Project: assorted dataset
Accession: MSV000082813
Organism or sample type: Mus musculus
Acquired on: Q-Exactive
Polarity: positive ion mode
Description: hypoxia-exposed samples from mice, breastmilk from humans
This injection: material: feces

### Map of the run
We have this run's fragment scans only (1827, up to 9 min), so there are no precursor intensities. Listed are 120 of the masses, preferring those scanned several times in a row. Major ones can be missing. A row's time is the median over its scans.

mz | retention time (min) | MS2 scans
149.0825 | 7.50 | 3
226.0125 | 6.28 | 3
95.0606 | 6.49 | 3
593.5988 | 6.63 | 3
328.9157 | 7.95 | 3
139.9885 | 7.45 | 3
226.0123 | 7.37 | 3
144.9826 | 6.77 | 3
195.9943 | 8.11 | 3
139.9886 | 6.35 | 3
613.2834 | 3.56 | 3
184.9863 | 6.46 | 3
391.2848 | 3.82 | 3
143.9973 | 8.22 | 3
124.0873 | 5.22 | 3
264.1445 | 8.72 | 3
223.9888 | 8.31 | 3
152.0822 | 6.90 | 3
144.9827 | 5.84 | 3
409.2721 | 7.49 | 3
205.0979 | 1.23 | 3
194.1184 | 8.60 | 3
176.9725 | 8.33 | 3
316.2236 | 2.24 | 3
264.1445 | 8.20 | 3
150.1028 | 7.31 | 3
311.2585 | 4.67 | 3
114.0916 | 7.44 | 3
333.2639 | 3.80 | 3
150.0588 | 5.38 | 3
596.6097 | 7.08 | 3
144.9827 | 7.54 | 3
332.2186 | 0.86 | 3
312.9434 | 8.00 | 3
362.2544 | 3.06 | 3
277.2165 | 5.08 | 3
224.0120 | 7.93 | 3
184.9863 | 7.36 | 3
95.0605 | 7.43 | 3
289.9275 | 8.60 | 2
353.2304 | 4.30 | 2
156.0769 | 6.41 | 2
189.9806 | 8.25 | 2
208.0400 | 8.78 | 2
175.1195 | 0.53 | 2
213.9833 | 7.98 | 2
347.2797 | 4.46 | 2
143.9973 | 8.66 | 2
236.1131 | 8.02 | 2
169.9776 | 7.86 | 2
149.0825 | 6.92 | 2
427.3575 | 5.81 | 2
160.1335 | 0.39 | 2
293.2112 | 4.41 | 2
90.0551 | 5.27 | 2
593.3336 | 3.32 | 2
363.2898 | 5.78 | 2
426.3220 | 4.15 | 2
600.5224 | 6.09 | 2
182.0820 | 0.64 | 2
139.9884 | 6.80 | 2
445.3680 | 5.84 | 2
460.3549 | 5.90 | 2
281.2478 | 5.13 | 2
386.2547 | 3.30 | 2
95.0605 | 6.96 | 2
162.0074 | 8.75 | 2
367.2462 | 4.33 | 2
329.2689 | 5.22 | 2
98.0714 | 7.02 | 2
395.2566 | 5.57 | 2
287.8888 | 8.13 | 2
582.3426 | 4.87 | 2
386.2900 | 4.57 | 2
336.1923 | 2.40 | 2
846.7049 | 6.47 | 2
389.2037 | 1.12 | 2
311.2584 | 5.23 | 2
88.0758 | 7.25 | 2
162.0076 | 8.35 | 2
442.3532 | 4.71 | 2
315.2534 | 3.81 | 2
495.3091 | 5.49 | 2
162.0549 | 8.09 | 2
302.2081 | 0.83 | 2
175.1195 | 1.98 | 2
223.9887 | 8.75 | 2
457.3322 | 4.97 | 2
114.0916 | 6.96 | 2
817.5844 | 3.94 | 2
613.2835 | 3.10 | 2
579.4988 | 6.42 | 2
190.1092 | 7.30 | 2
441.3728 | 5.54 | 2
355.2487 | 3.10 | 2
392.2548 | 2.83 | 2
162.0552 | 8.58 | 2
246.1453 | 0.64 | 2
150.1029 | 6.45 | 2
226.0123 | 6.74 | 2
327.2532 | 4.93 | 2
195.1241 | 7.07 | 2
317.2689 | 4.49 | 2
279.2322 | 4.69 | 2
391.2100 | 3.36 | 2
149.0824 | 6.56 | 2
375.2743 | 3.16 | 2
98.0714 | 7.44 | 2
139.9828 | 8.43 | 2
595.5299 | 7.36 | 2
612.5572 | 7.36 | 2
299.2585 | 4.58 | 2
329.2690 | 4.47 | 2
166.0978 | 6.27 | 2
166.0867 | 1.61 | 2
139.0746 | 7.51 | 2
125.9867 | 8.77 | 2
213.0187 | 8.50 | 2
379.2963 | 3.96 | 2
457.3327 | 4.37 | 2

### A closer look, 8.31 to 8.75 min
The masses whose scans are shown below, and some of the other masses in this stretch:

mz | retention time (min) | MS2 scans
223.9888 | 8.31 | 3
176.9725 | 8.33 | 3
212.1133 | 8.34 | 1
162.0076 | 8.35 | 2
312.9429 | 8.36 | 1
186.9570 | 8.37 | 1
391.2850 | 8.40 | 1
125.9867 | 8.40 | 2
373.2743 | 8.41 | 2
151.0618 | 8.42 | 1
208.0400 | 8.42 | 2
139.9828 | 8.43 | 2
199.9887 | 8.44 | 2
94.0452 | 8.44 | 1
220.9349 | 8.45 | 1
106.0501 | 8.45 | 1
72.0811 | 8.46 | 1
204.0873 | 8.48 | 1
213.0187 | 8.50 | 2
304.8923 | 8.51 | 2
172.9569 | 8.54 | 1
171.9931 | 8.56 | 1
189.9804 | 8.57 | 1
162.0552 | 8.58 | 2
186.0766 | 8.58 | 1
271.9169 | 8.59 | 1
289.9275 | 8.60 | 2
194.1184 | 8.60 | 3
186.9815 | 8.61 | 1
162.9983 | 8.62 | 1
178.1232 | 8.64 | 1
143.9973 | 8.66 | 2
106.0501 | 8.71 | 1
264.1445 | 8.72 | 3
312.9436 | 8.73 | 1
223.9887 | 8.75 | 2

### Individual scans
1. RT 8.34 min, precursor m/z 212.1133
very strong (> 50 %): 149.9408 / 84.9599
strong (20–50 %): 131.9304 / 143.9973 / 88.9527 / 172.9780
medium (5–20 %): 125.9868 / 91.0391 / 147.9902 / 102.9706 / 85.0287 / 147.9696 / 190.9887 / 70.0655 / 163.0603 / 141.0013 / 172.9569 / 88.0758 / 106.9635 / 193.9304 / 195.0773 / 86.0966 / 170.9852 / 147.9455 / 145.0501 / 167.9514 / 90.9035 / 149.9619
Low-mass fragments fit 91.0391 C3H7O3+, 88.0758 C4H10NO+.

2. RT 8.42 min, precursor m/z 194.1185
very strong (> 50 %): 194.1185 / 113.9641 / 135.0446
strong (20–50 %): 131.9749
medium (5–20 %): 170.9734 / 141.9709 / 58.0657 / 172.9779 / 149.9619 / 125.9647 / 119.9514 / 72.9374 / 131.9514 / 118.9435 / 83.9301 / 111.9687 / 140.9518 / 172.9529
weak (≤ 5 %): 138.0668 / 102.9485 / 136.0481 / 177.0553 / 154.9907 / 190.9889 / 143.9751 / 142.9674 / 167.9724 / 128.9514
C11H16NO2+; most likely C11H15NO2 as [M+H]+. No structure assigned.

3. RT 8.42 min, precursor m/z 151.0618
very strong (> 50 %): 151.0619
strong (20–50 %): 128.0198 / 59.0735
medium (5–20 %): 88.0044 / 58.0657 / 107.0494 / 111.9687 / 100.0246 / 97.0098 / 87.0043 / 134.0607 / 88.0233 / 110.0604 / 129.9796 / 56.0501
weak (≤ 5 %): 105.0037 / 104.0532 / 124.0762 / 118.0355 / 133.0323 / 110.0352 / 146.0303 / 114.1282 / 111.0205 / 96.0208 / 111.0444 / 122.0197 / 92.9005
Tentative composition C6H7N4O+. This spectrum alone may not be enough to confirm it.

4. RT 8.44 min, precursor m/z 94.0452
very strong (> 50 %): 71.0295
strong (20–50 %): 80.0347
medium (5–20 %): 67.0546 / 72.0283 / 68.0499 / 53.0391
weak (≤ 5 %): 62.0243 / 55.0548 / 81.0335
Not annotated.

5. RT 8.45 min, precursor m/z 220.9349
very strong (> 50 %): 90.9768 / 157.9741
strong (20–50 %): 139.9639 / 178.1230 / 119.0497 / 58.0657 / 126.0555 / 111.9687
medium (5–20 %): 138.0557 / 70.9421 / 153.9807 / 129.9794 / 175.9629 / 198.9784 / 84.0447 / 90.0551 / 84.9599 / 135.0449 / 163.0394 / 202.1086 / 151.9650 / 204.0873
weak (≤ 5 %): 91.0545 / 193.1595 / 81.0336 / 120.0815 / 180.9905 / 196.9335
Likely inorganic or metal-containing ion.

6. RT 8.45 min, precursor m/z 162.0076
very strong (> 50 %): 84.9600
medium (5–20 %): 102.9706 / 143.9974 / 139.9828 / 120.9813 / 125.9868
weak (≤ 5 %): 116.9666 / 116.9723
Likely inorganic or metal-containing ion.

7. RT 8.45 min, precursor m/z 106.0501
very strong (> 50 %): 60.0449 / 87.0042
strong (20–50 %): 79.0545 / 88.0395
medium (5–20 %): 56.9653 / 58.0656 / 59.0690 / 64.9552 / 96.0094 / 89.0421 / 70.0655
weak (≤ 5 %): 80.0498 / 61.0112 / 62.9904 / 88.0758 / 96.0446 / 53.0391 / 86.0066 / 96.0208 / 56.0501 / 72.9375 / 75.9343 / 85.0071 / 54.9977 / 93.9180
Likely SERINE, NC(CO)C(=O)O (C3H7NO3, [M+H]+). Likely class: Carboxylic acids and derivatives.
Peak formulas, by exact mass:
- 88.0395 C3H6NO2+
- 60.0449 C2H6NO+
Chance of each structure for C3H7NO3 [M+H]+:
- SERINE, NC(CO)C(=O)O, p=0.83
- other, p=0.17

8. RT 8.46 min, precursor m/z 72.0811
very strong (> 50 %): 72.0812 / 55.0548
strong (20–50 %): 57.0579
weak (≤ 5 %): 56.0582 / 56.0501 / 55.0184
Tentative composition C4H10N+.
Peak formulas, by exact mass:
- 72.0812 C4H10N+ precursor
- 55.0548 C4H7+

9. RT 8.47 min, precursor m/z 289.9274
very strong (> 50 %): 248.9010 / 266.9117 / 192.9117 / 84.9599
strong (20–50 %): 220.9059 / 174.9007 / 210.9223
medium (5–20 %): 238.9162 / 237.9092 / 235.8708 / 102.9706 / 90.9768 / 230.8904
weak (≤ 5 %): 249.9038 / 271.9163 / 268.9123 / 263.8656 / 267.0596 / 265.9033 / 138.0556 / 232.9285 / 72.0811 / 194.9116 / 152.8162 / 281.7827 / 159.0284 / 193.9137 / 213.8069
Likely inorganic or metal-containing ion.

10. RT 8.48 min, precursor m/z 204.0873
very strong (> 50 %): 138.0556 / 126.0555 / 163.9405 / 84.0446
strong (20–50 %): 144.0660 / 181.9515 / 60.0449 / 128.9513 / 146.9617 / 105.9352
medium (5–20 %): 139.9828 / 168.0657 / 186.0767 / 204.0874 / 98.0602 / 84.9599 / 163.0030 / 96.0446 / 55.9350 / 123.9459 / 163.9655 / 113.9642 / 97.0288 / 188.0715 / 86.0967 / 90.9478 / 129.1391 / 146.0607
Tentatively N-acetylglucosamine, CC(=O)NC1C(O)OC(CO)C(O)C1O or a related isomer (C8H15NO6, [M+H-H2O]+).
Peak formulas, by exact mass:
- 204.0874 C8H14NO5+ precursor
- 186.0767 C8H12NO4+
- 168.0657 C8H10NO3+
- 144.0660 C6H10NO3+
- 138.0556 C7H8NO2+
- 126.0555 C6H8NO2+
- 98.0602 C5H8NO+
- 97.0288 C5H5O2+
- 96.0446 C5H6NO+
- 86.0967 C5H12N+
- 84.0446 C4H6NO+
- 60.0449 C2H6NO+
Chance of each structure:
- N-acetylglucosamine, CC(=O)NC1C(O)OC(CO)C(O)C1O as [M+H-H2O]+, p=0.10
- N-Acetyl-glucopyranosylamine, CC(=O)NC1OC(CO)C(O)C(O)C1O as [M+H-H2O]+, p=0.08
- CC1=NC2C(O1)OC(CO)C(O)C2O as [M+H]+, p=0.06
- N-Acetyl-D-Mannosamine, CC(=O)NC(C=O)C(O)C(O)C(O)CO as [M+H-H2O]+, p=0.04
- other, p=0.72

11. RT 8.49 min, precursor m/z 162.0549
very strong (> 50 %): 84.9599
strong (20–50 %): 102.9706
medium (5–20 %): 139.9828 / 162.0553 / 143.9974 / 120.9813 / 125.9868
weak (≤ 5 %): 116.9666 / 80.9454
Likely metal adduct ion.

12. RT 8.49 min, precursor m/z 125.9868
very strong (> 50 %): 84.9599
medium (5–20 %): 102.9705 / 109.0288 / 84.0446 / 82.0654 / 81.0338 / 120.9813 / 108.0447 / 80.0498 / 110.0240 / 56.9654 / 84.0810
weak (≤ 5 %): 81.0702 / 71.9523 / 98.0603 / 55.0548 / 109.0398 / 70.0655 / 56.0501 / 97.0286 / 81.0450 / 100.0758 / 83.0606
Reads as calcium adduct ion (CaC3H4NO2+).

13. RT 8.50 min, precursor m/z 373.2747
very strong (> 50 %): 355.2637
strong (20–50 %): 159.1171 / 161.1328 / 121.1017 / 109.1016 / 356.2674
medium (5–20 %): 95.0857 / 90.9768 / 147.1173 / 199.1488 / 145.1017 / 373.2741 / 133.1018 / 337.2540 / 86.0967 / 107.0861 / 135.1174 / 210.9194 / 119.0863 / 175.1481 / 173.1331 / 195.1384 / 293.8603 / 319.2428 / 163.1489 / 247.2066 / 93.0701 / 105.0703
Precursor ion composition C24H37O3+; no structure assigned.
Peak formulas, by exact mass:
- 373.2741 C24H37O3+ precursor
- 355.2637 C24H35O2+
- 337.2540 C24H33O+
- 319.2428 C24H31+
- 247.2066 C17H27O+
- 199.1488 C15H19+
- 195.1384 C12H19O2+
- 175.1481 C13H19+
- 173.1331 C13H17+
- 163.1489 C12H19+
- 161.1328 C12H17+
- 159.1171 C12H15+
- 147.1173 C11H15+
- 145.1017 C11H13+
- 133.1018 C10H13+
- 119.0863 C9H11+
- 109.1016 C8H13+
- 107.0861 C8H11+
- 105.0703 C8H9+
- 95.0857 C7H11+
- 93.0701 C7H9+

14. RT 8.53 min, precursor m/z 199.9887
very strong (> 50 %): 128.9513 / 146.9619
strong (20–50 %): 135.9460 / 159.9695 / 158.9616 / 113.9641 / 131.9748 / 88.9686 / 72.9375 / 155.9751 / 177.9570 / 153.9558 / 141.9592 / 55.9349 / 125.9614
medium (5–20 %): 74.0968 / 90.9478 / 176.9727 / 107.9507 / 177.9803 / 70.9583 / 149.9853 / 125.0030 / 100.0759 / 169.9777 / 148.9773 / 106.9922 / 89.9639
Likely inorganic or metal-containing ion.

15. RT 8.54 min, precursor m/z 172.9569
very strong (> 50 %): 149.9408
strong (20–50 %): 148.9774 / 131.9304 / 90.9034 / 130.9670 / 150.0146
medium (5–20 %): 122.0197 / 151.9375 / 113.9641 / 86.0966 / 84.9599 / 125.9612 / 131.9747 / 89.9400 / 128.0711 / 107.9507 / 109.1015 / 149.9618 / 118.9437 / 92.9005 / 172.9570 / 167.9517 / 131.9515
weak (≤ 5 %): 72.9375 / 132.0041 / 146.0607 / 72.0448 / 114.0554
Likely inorganic or metal-containing ion.

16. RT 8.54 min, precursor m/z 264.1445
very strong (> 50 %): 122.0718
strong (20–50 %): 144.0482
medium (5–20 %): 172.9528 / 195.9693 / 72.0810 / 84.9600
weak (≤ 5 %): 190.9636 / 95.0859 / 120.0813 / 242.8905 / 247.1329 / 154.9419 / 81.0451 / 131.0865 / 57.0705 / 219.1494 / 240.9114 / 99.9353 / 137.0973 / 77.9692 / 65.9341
Tentative composition C11H22NO6+. This spectrum alone may not be enough to confirm it.

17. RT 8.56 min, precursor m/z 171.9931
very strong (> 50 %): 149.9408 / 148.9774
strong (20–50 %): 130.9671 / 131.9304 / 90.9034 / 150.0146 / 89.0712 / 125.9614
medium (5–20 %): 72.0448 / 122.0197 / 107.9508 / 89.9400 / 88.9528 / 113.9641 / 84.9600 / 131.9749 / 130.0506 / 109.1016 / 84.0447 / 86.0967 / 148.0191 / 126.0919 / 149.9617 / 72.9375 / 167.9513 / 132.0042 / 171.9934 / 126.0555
Likely inorganic or metal-containing ion.

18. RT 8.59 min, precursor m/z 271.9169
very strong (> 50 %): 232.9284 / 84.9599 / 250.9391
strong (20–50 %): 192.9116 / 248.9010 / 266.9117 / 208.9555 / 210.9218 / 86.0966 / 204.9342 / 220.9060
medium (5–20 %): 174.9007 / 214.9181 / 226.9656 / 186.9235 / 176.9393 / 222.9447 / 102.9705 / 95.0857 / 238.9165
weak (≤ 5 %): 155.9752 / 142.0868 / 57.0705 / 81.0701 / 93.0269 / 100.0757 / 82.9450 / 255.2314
Likely inorganic or metal-containing ion.

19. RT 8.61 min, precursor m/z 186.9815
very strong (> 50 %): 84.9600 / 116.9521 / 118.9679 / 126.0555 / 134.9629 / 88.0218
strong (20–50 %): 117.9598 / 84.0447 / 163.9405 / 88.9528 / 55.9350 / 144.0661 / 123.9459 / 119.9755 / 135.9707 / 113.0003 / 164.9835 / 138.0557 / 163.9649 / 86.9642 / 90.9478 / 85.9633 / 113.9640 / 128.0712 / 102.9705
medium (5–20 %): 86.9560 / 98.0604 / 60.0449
Likely inorganic or metal-containing ion.

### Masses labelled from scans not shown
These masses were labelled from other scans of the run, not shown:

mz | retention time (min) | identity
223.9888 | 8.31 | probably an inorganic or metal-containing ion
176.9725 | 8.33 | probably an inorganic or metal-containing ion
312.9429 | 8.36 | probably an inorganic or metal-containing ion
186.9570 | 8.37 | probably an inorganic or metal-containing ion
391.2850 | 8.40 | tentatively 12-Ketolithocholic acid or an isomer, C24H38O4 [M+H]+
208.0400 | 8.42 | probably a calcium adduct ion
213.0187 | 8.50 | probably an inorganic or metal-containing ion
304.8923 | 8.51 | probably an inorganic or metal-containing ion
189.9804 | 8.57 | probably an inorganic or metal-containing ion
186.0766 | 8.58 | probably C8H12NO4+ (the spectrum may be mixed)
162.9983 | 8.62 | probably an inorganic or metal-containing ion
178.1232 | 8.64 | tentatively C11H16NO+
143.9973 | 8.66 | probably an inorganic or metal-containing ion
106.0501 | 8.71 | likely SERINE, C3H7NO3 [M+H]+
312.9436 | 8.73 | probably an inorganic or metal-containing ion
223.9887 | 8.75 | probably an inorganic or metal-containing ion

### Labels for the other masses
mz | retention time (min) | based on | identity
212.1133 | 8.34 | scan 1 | not assigned
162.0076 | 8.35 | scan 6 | probably an inorganic or metal-containing ion
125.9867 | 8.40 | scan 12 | probably a calcium adduct ion
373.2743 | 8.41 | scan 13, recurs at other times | C24H37O3+ (perhaps background, or a peak's tail)
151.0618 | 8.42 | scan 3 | tentatively C6H7N4O+
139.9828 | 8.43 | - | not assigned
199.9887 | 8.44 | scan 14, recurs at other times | probably an inorganic or metal-containing ion (perhaps background, or a peak's tail)
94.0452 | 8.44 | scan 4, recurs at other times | not assigned (perhaps background, or a peak's tail)
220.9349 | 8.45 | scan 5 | probably an inorganic or metal-containing ion
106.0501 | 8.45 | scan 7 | likely SERINE, C3H7NO3 [M+H]+
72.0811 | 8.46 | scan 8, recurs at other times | tentatively C4H10N+ (perhaps background, or a peak's tail)
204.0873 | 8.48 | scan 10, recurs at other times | tentatively N-acetylglucosamine or an isomer, C8H15NO6 [M+H-H2O]+ (perhaps background, or a peak's tail)
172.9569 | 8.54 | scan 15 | probably an inorganic or metal-containing ion
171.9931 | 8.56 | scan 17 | probably an inorganic or metal-containing ion
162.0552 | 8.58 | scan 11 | probably a metal adduct ion
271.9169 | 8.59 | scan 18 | probably an inorganic or metal-containing ion
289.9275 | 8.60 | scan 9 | probably an inorganic or metal-containing ion
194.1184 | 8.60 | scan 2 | probably C11H15NO2 [M+H]+
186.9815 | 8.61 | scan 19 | probably an inorganic or metal-containing ion
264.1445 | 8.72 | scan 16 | tentatively C11H22NO6+